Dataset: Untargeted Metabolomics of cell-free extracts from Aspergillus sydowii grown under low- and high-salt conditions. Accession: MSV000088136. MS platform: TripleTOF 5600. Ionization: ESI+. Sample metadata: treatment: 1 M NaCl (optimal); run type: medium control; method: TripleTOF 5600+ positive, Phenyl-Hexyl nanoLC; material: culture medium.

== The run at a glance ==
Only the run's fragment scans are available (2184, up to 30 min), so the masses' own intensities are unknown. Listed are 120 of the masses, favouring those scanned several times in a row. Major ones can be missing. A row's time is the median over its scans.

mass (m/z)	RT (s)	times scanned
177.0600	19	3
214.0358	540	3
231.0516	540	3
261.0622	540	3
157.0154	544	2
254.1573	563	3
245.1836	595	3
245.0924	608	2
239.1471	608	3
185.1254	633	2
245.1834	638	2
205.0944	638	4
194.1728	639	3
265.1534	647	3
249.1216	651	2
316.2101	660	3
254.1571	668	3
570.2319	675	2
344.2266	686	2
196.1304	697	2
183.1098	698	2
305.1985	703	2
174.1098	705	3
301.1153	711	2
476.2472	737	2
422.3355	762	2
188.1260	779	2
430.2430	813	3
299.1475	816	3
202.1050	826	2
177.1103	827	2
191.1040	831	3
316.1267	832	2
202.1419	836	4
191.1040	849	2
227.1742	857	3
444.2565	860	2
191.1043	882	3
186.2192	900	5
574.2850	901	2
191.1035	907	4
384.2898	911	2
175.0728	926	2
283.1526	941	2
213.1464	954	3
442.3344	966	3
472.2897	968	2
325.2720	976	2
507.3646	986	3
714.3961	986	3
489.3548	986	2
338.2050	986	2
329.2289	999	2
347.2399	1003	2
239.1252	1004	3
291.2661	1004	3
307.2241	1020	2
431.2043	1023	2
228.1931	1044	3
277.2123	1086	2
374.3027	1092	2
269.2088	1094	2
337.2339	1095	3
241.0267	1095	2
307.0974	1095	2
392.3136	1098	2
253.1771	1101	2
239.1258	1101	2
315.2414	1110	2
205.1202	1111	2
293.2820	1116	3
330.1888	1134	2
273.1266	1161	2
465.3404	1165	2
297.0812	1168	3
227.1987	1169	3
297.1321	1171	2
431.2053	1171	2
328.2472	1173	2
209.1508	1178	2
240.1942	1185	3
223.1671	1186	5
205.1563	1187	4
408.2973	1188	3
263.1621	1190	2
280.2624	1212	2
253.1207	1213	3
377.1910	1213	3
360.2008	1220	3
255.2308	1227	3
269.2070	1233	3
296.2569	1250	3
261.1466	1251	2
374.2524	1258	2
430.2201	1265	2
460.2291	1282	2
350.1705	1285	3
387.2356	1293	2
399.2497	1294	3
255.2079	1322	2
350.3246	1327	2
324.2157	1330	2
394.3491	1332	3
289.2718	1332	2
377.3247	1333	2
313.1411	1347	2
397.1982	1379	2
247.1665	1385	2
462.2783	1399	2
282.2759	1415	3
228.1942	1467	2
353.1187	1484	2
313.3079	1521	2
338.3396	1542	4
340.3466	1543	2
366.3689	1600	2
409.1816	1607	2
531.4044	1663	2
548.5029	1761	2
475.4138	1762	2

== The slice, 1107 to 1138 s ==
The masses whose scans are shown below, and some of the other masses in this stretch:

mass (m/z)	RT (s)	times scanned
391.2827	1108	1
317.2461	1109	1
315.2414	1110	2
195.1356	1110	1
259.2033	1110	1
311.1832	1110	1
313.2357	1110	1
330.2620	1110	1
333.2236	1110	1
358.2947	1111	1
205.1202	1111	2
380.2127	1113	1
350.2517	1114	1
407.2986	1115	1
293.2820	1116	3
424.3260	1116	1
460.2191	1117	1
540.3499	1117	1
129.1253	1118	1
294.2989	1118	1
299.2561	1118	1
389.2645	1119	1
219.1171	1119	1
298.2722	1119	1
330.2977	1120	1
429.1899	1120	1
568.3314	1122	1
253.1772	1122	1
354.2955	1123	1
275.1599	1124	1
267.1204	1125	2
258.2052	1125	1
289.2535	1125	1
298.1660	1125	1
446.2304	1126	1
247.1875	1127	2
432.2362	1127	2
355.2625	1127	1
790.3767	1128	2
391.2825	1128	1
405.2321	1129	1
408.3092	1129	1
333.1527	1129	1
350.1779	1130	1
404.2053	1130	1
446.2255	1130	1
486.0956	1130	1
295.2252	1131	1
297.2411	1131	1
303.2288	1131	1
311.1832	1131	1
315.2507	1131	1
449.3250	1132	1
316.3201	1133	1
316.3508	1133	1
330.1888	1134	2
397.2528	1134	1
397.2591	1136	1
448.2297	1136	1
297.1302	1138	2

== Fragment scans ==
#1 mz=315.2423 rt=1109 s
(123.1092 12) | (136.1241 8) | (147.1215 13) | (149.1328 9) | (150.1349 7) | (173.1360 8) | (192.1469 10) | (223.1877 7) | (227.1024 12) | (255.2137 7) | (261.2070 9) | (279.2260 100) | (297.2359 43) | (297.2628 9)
Mass differences fit H2O to 297.2359, 2 H2O to 279.2260.

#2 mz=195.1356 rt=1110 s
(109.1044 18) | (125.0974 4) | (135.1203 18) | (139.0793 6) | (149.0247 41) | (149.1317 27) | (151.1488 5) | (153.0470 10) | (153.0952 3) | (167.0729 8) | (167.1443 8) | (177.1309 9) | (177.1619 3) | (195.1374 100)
The ion is C12H19O2+. This scan alone may not settle the call.

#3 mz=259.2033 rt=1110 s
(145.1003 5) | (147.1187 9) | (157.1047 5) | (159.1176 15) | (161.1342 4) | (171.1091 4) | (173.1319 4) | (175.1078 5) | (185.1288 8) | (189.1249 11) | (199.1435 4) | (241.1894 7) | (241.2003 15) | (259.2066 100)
Ion C18H27O+, likely [M+H]+ of C18H26O; structure open.

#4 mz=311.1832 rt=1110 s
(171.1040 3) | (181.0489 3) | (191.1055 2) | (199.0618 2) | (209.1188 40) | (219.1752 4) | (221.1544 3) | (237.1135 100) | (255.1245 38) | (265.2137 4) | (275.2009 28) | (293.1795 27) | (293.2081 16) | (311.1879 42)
Ion C17H27O5+, likely [M+H]+ of C17H26O5; structure open.
Peak formulas, by exact mass:
209.1188 C12H17O3+ (loss of C5H10O2)
237.1135 C13H17O4+ (loss of C4H10O)
255.1245 C13H19O5+ (loss of C4H8)
311.1879 C17H27O5+ (precursor)

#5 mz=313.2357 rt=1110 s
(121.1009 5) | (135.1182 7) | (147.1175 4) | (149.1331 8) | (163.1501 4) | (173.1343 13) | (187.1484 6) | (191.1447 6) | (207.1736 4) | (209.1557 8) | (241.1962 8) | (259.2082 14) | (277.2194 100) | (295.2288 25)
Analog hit: 3alpha,6beta,7beta,12alpha-Tetrahydroxy-5beta-cholan-24-oic Acid | CC(CCC(=O)O)C1CCC2C3C(O)C(O)C4CC(O)CCC4(C)C3CC(O)C12C | [M+H-2H2O]+ | delta -76.0313 | -C6H4. (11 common, 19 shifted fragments) That gives C18H33O4+. Treat the relationship as a lead only.
Peak formulas, by exact mass:
121.1009 C9H13+ (loss of C9H20O4)
135.1182 C10H15+ (loss of C8H18O4)
147.1175 C11H15+
149.1331 C11H17+ (loss of C7H16O4)
163.1501 C12H19+ (loss of C6H14O4)
241.1962 C18H25+
259.2082 C18H27O+ (loss of 3 H2O)
277.2194 C18H29O2+ (loss of 2 H2O)
295.2288 C18H31O3+ (loss of H2O)

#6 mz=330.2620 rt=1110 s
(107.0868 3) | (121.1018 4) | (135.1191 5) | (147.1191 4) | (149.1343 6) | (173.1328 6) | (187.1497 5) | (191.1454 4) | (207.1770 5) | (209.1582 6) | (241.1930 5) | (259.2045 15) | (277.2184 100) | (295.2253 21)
Ion C18H36NO4+, likely [M+NH4]+ of C18H32O4; structure open. This scan alone may not settle the call.
Peak formulas, by exact mass:
121.1018 C9H13+
149.1343 C11H17+
173.1328 C13H17+
259.2045 C18H27O+
277.2184 C18H29O2+ (loss of 2 H2O + NH3)
295.2253 C18H31O3+ (loss of H2O + NH3)

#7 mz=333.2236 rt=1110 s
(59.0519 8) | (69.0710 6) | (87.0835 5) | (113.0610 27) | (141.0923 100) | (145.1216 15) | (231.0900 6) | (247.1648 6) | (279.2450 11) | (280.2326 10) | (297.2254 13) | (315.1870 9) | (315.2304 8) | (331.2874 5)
Ion formula probably C17H33O6+. Another ion of the same compound would help confirm this.
Peak formulas, by exact mass:
69.0710 C5H9+
113.0610 C6H9O2+
141.0923 C8H13O2+ (loss of C9H20O4)
145.1216 C8H17O2+ (loss of C9H16O4)

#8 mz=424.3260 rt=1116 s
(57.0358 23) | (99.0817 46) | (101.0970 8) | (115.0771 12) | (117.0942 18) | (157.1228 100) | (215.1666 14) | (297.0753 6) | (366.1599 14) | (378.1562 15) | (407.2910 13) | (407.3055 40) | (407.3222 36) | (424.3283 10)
The ion is C21H46NO7+.
Peak formulas, by exact mass:
99.0817 C6H11O+
101.0970 C6H13O+
115.0771 C6H11O2+
157.1228 C9H17O2+
215.1666 C12H23O3+
407.3055 C21H43O7+ (loss of NH3)
424.3283 C21H46NO7+ (precursor)

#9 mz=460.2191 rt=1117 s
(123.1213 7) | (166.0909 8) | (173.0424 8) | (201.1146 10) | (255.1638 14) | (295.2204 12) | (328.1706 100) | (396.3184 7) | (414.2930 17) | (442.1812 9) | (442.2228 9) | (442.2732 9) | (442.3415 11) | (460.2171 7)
Formula candidates: C27H30N3O4+ 0.08.

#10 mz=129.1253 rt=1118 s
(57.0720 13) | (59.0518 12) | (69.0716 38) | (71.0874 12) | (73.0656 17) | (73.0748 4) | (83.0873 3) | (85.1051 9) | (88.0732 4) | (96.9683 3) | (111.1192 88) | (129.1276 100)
Ion formula probably C8H17O+. Another ion of the same compound would help confirm this.

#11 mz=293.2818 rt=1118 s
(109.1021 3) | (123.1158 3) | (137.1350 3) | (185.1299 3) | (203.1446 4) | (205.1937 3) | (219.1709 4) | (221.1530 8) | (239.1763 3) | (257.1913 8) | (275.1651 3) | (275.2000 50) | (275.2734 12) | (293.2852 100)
The ion is C20H37O+. This scan alone may not settle the call.

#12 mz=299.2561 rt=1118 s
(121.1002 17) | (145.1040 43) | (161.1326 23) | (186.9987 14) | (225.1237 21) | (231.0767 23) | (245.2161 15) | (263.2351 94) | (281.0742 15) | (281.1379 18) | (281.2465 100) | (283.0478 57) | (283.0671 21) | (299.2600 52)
Ion C18H35O3+, likely [M+H]+ of C18H34O3; structure open.

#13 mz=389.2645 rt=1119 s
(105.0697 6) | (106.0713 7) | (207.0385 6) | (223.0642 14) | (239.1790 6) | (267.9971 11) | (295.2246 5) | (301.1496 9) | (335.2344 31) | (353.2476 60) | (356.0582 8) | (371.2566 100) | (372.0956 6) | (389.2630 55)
Formula candidates: C19H37N2O6+ 0.32. Mass differences fit H2O to 371.2566, 2 H2O to 353.2476, 3 H2O to 335.2344.

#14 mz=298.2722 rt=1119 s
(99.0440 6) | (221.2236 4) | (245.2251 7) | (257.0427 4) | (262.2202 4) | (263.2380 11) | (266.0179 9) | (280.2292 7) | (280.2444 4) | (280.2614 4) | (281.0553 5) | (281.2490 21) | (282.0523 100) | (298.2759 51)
Ion formula probably C18H36NO2+. Much of the strong signal is not assigned to this ion.

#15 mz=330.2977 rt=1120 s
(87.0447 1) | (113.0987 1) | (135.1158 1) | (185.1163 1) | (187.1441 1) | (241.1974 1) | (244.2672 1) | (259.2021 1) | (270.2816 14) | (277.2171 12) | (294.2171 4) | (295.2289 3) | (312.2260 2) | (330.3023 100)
Ion C19H40NO3+, likely [M+H]+ of C19H39NO3; structure open.

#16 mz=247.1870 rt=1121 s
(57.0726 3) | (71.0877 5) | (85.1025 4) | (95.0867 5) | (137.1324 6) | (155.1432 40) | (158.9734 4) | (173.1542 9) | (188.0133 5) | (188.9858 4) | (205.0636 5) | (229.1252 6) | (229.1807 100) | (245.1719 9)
Tentatively the lipid MG 10:0 (C13H26O4, [M+H]+).
Peak formulas, by exact mass:
95.0867 C7H11+
137.1324 C10H17+
155.1432 C10H19O+ (loss of C3H8O3)
173.1542 C10H21O2+ (loss of C3H6O2)
229.1807 C13H25O3+ (loss of H2O)

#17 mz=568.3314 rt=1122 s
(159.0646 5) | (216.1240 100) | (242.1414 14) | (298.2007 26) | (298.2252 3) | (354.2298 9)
Formula candidates: C26H50NO12+ 0.24.

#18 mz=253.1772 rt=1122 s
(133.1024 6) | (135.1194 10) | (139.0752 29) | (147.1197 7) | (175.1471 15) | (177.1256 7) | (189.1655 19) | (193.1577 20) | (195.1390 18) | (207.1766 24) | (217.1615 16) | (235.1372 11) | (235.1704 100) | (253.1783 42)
Ion C15H25O3+, likely [M+H]+ of C15H24O3; structure open.
Peak formulas, by exact mass:
133.1024 C10H13+ (loss of C5H12O3)
139.0752 C8H11O2+ (loss of C7H14O)
175.1471 C13H19+ (loss of C2H6O3)
189.1655 C14H21+ (loss of CH2O2 + H2O)
193.1577 C13H21O+ (loss of C2H4O2)
195.1390 C12H19O2+ (loss of C3H6O)
207.1766 C14H23O+ (loss of CH2O2)
217.1615 C15H21O+ (loss of 2 H2O)
235.1704 C15H23O2+ (loss of H2O)
253.1783 C15H25O3+ (precursor)

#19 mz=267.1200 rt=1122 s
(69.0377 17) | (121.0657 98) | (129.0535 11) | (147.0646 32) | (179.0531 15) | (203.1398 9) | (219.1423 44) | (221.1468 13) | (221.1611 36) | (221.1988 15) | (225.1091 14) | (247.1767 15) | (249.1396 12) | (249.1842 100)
Ion formula probably C14H19O5+. This scan alone may not settle the call.

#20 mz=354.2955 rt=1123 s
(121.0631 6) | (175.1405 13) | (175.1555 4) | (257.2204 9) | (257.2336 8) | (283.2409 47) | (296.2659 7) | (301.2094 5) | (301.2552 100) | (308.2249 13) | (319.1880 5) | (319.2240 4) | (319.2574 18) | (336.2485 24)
Formula candidates: C21H40NO3+ 0.15.

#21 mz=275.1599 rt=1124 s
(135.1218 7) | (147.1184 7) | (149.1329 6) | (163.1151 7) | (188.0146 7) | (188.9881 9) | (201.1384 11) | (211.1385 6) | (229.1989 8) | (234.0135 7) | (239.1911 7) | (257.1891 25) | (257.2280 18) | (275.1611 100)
Elutes with scan 18, and together they fit one molecule, C15H24O3, as [M+H]+ there and [M+Na]+ here. So this ion is probably C15H24NaO3+.

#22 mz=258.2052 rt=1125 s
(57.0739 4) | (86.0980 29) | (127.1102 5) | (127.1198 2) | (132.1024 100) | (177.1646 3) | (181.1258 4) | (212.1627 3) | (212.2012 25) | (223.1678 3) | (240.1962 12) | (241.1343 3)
Ion C14H28NO3+, likely [M+H]+ of C14H27NO3; structure open.
Chance of each structure for C14H27NO3 [M+H]+:
Leu-C8:0, CCCCCCCC(=O)NC(CC(C)C)C(=O)O 0.14
3-methyl-2-(octanoylamino)pentanoic acid, CCCCCCCC(=O)NC(C(=O)O)C(C)CC (in silico) 0.06
none of these 0.80
Peak formulas, by exact mass:
86.0980 C5H12N+ (loss of C9H16O3)
132.1024 C6H14NO2+ (loss of C8H14O)
212.2012 C13H26NO+ (loss of CH2O2)
240.1962 C14H26NO2+ (loss of H2O)

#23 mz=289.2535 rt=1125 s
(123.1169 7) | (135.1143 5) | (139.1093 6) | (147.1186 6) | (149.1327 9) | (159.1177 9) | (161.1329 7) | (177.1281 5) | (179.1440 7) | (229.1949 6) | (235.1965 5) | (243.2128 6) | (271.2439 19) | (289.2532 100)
Ion formula probably C20H33O+.
Peak formulas, by exact mass:
123.1169 C9H15+ (loss of C11H18O)
147.1186 C11H15+ (loss of C9H18O)
149.1327 C11H17+ (loss of C9H16O)
159.1177 C12H15+ (loss of C8H18O)
161.1329 C12H17+ (loss of C8H16O)
177.1281 C12H17O+ (loss of C8H16)
179.1440 C12H19O+ (loss of C8H14)
229.1949 C17H25+ (loss of C3H8O)
243.2128 C18H27+ (loss of C2H6O)
271.2439 C20H31+ (loss of H2O)
289.2532 C20H33O+ (precursor)

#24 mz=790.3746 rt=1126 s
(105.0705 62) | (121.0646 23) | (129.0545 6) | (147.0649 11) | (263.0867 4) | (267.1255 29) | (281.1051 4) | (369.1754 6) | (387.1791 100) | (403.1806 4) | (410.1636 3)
Ion formula probably C44H56NO12+. Another ion of the same compound would help confirm this.
Peak formulas, by exact mass:
105.0705 C8H9+
121.0646 C8H9O+
129.0545 C6H9O3+
147.0649 C6H11O4+
263.0867 C21H11+
267.1255 C14H19O5+
281.1051 C14H17O6+
369.1754 C15H29O10+

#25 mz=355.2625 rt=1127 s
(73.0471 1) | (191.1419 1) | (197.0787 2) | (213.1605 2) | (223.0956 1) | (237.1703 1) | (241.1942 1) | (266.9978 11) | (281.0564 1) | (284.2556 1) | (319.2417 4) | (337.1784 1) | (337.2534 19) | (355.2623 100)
Ion C24H35O2+, likely [M+H]+ of C24H34O2; structure open.
Peak formulas, by exact mass:
191.1419 C13H19O+ (loss of C11H16O)
241.1942 C18H25+ (loss of C6H10O2)
319.2417 C24H31+ (loss of 2 H2O)
337.2534 C24H33O+ (loss of H2O)
355.2623 C24H35O2+ (precursor)

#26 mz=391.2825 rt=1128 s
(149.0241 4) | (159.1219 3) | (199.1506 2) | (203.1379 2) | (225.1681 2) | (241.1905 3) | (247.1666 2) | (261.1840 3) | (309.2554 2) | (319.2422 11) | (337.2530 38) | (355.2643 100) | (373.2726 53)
The ion is C24H39O4+.
Peak formulas, by exact mass:
149.0241 C8H5O3+
319.2422 C24H31+
337.2530 C24H33O+ (loss of 3 H2O)
355.2643 C24H35O2+ (loss of 2 H2O)
373.2726 C24H37O3+ (loss of H2O)

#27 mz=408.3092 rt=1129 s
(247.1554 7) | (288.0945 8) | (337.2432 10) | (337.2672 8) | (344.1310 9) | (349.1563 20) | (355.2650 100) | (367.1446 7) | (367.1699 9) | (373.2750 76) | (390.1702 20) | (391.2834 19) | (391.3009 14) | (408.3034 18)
The ion is C24H42NO4+. Likely class: Steroids and steroid derivatives.
Chance of each structure for C24H38O4 [M+NH4]+:
3a,7k-chenodeoxy-cholic-acid, CC(CCC(=O)O)C1CCC2C3C(=O)CC4CC(O)CCC4(C)C3CCC12C 0.10
CC(CCC(=O)O)C1CCC2C3CC(=O)C4CC(O)CCC4(C)C3CCC12C 0.05
12-Ketolithocholic acid, CC(CCC(=O)O)C1CCC2C3CCC4CC(O)CCC4(C)C3CC(=O)C12C 0.03
none of these 0.82
Peak formulas, by exact mass:
355.2650 C24H35O2+ (loss of 2 H2O + NH3)
373.2750 C24H37O3+ (loss of H2O + NH3)
391.2834 C24H39O4+ (loss of NH3)

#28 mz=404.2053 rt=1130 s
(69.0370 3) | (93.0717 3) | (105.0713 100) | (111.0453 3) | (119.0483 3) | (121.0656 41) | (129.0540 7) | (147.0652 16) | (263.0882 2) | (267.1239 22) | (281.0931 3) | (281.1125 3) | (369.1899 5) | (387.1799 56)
Ion C22H30NO6+, likely [M+NH4]+ of C22H26O6; structure open.
Chance of each structure for C22H26O6 [M+NH4]+:
Cc1ccc(C2OC3COC(c4ccc(C)cc4)OC3C(C(O)CO)O2)cc1 0.47
Cc1cccc(C2OC3COC(c4cccc(C)c4)OC3C(C(O)CO)O2)c1 0.06
Cc1ccccc1C1OC2COC(c3ccccc3C)OC2C(C(O)CO)O1 0.05
Cc1ccc(C2OCC(C3OC(c4ccc(C)cc4)OC3C(O)CO)O2)cc1 0.04
none of these 0.38
Peak formulas, by exact mass:
105.0713 C8H9+
121.0656 C8H9O+
129.0540 C6H9O3+
147.0652 C6H11O4+
267.1239 C14H19O5+ (loss of C8H11NO)
387.1799 C22H27O6+ (loss of NH3)

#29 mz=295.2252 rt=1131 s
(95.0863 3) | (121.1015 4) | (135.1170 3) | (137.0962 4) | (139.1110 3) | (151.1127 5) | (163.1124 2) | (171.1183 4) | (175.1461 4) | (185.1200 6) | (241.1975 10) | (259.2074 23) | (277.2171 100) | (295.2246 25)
The ion is C18H31O3+.
Peak formulas, by exact mass:
121.1015 C9H13+ (loss of C9H18O3)
151.1127 C10H15O+ (loss of C8H16O2)
241.1975 C18H25+ (loss of 3 H2O)
259.2074 C18H27O+ (loss of 2 H2O)
277.2171 C18H29O2+ (loss of H2O)
295.2246 C18H31O3+ (precursor)

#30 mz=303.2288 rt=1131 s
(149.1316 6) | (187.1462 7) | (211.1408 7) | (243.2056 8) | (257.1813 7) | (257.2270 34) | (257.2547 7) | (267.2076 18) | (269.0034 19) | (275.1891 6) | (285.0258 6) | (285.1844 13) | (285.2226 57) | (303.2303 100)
Ion formula probably C20H31O2+.
Peak formulas, by exact mass:
149.1316 C11H17+ (loss of C9H14O2)
257.2270 C19H29+ (loss of CH2O2)
285.2226 C20H29O+ (loss of H2O)
303.2303 C20H31O2+ (precursor)

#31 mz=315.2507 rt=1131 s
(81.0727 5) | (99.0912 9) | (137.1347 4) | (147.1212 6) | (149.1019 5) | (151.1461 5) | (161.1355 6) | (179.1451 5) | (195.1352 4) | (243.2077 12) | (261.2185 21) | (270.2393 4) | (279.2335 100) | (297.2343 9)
Ion C18H35O4+, likely [M+H]+ of C18H34O4; structure open.
Peak formulas, by exact mass:
137.1347 C10H17+ (loss of C8H18O4)
279.2335 C18H31O2+ (loss of 2 H2O)

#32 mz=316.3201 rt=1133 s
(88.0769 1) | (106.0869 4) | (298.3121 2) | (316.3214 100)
The ion is C19H42NO2+.
Peak formulas, by exact mass:
298.3121 C19H40NO+ (loss of H2O)
316.3214 C19H42NO2+ (precursor)

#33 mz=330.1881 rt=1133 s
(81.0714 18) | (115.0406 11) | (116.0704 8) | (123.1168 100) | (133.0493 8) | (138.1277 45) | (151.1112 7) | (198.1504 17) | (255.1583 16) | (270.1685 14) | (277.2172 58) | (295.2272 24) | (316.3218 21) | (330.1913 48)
Ion C16H28NO6+, likely [M+H]+ of C16H27NO6; structure open.
Peak formulas, by exact mass:
81.0714 C6H9+
115.0406 C5H7O3+
116.0704 C5H10NO2+
123.1168 C9H15+
133.0493 C5H9O4+ (loss of C11H19NO2)
138.1277 C9H16N+ (loss of C7H12O6)
151.1112 C10H15O+ (loss of C6H13NO5)
198.1504 C11H20NO2+ (loss of C5H8O4)
255.1583 C14H23O4+ (loss of C2H5NO2)
270.1685 C14H24NO4+ (loss of C2H4O2)
330.1913 C16H28NO6+ (precursor)

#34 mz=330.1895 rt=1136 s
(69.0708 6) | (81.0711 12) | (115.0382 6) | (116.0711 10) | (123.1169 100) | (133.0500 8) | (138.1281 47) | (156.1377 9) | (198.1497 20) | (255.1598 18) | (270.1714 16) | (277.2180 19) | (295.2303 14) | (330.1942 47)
Ion C16H28NO6+, likely [M+H]+ of C16H27NO6; structure open.
Peak formulas, by exact mass:
69.0708 C5H9+
81.0711 C6H9+
115.0382 C5H7O3+
116.0711 C5H10NO2+
123.1169 C9H15+
133.0500 C5H9O4+ (loss of C11H19NO2)
138.1281 C9H16N+ (loss of C7H12O6)
156.1377 C9H18NO+ (loss of C7H10O5)
198.1497 C11H20NO2+ (loss of C5H8O4)
255.1598 C14H23O4+ (loss of C2H5NO2)
270.1714 C14H24NO4+ (loss of C2H4O2)
330.1942 C16H28NO6+ (precursor)

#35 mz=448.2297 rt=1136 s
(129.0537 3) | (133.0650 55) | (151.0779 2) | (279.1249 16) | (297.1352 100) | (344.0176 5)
Ion C24H34NO7+, likely [M+NH4]+ of C24H30O7; structure open.
Peak formulas, by exact mass:
133.0650 C9H9O+
279.1249 C15H19O5+ (loss of C9H15NO2)
297.1352 C15H21O6+ (loss of C9H13NO)

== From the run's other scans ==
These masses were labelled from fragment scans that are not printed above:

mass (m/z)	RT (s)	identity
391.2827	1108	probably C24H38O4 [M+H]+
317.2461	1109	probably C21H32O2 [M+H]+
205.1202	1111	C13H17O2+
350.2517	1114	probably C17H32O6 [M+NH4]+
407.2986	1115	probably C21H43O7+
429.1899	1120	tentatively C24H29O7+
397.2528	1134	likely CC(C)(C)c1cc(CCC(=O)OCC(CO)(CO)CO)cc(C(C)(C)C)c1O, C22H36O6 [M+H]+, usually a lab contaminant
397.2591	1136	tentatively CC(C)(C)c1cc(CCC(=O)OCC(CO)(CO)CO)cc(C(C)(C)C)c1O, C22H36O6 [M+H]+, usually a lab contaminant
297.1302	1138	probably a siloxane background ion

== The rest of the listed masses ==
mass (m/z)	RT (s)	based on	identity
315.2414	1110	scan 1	unassigned
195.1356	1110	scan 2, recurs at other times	probably C12H19O2+ (perhaps background, or a peak's tail)
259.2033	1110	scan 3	probably C18H26O [M+H]+
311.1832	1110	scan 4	probably C17H26O5 [M+H]+
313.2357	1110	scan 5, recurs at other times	C18H33O4+ (perhaps background, or a peak's tail)
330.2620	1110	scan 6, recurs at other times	probably C18H32O4 [M+NH4]+ (perhaps background, or a peak's tail)
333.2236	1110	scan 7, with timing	probably [M+H]+ of the molecule that gives 350.2517 (C17H32O6)
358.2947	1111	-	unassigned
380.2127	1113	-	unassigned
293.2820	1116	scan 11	probably C20H37O+
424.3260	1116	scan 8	C21H46NO7+
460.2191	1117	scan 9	unassigned
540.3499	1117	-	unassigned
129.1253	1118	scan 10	tentatively C8H17O+
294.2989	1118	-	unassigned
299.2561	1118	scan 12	probably C18H34O3 [M+H]+
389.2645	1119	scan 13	unassigned
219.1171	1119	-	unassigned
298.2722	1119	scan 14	tentatively C18H36NO2+ (the spectrum may be mixed)
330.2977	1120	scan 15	probably C19H39NO3 [M+H]+
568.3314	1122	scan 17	unassigned
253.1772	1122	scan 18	probably C15H24O3 [M+H]+
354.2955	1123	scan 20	unassigned
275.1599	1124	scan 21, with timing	probably [M+Na]+ of the molecule that gives 253.1772 (C15H24O3)
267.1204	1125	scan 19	tentatively C14H19O5+
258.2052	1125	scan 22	probably C14H27NO3 [M+H]+
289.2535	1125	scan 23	tentatively C20H33O+
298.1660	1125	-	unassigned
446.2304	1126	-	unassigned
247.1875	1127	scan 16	tentatively MG 10:0, C13H26O4 [M+H]+
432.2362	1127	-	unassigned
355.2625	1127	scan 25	probably C24H34O2 [M+H]+
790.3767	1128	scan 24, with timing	probably [2M+NH4]+ of the molecule that gives 404.2053 (C22H26O6)
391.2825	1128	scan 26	C24H39O4+
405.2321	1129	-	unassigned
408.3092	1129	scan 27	C24H42NO4+
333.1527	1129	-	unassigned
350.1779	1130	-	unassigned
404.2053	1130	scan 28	probably C22H26O6 [M+NH4]+
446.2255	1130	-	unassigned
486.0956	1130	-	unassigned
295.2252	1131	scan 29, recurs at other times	C18H31O3+ (perhaps background, or a peak's tail)
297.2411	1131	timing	probably [M+H-H2O]+ of the molecule that gives 315.2507 (C18H34O4)
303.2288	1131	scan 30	tentatively C20H31O2+
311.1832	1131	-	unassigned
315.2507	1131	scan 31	probably C18H34O4 [M+H]+
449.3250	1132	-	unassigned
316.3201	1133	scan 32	C19H42NO2+
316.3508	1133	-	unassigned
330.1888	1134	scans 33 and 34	probably C16H27NO6 [M+H]+
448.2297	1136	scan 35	probably C24H30O7 [M+NH4]+

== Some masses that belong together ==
- At 1114 s, 2 masses probably come from one molecule, C17H32O6: 350.2517 [M+NH4]+ and 333.2236 [M+H]+.
- At 1122 s, 2 masses probably come from one molecule, C15H24O3: 253.1772 [M+H]+ and 275.1599 [M+Na]+.
- At 1130 s, 2 masses probably come from one molecule, C22H26O6: 404.2053 [M+NH4]+ and 790.3767 [2M+NH4]+.
- At 1131 s, 2 masses probably come from one molecule, C18H34O4: 315.2507 [M+H]+ and 297.2411 [M+H-H2O]+.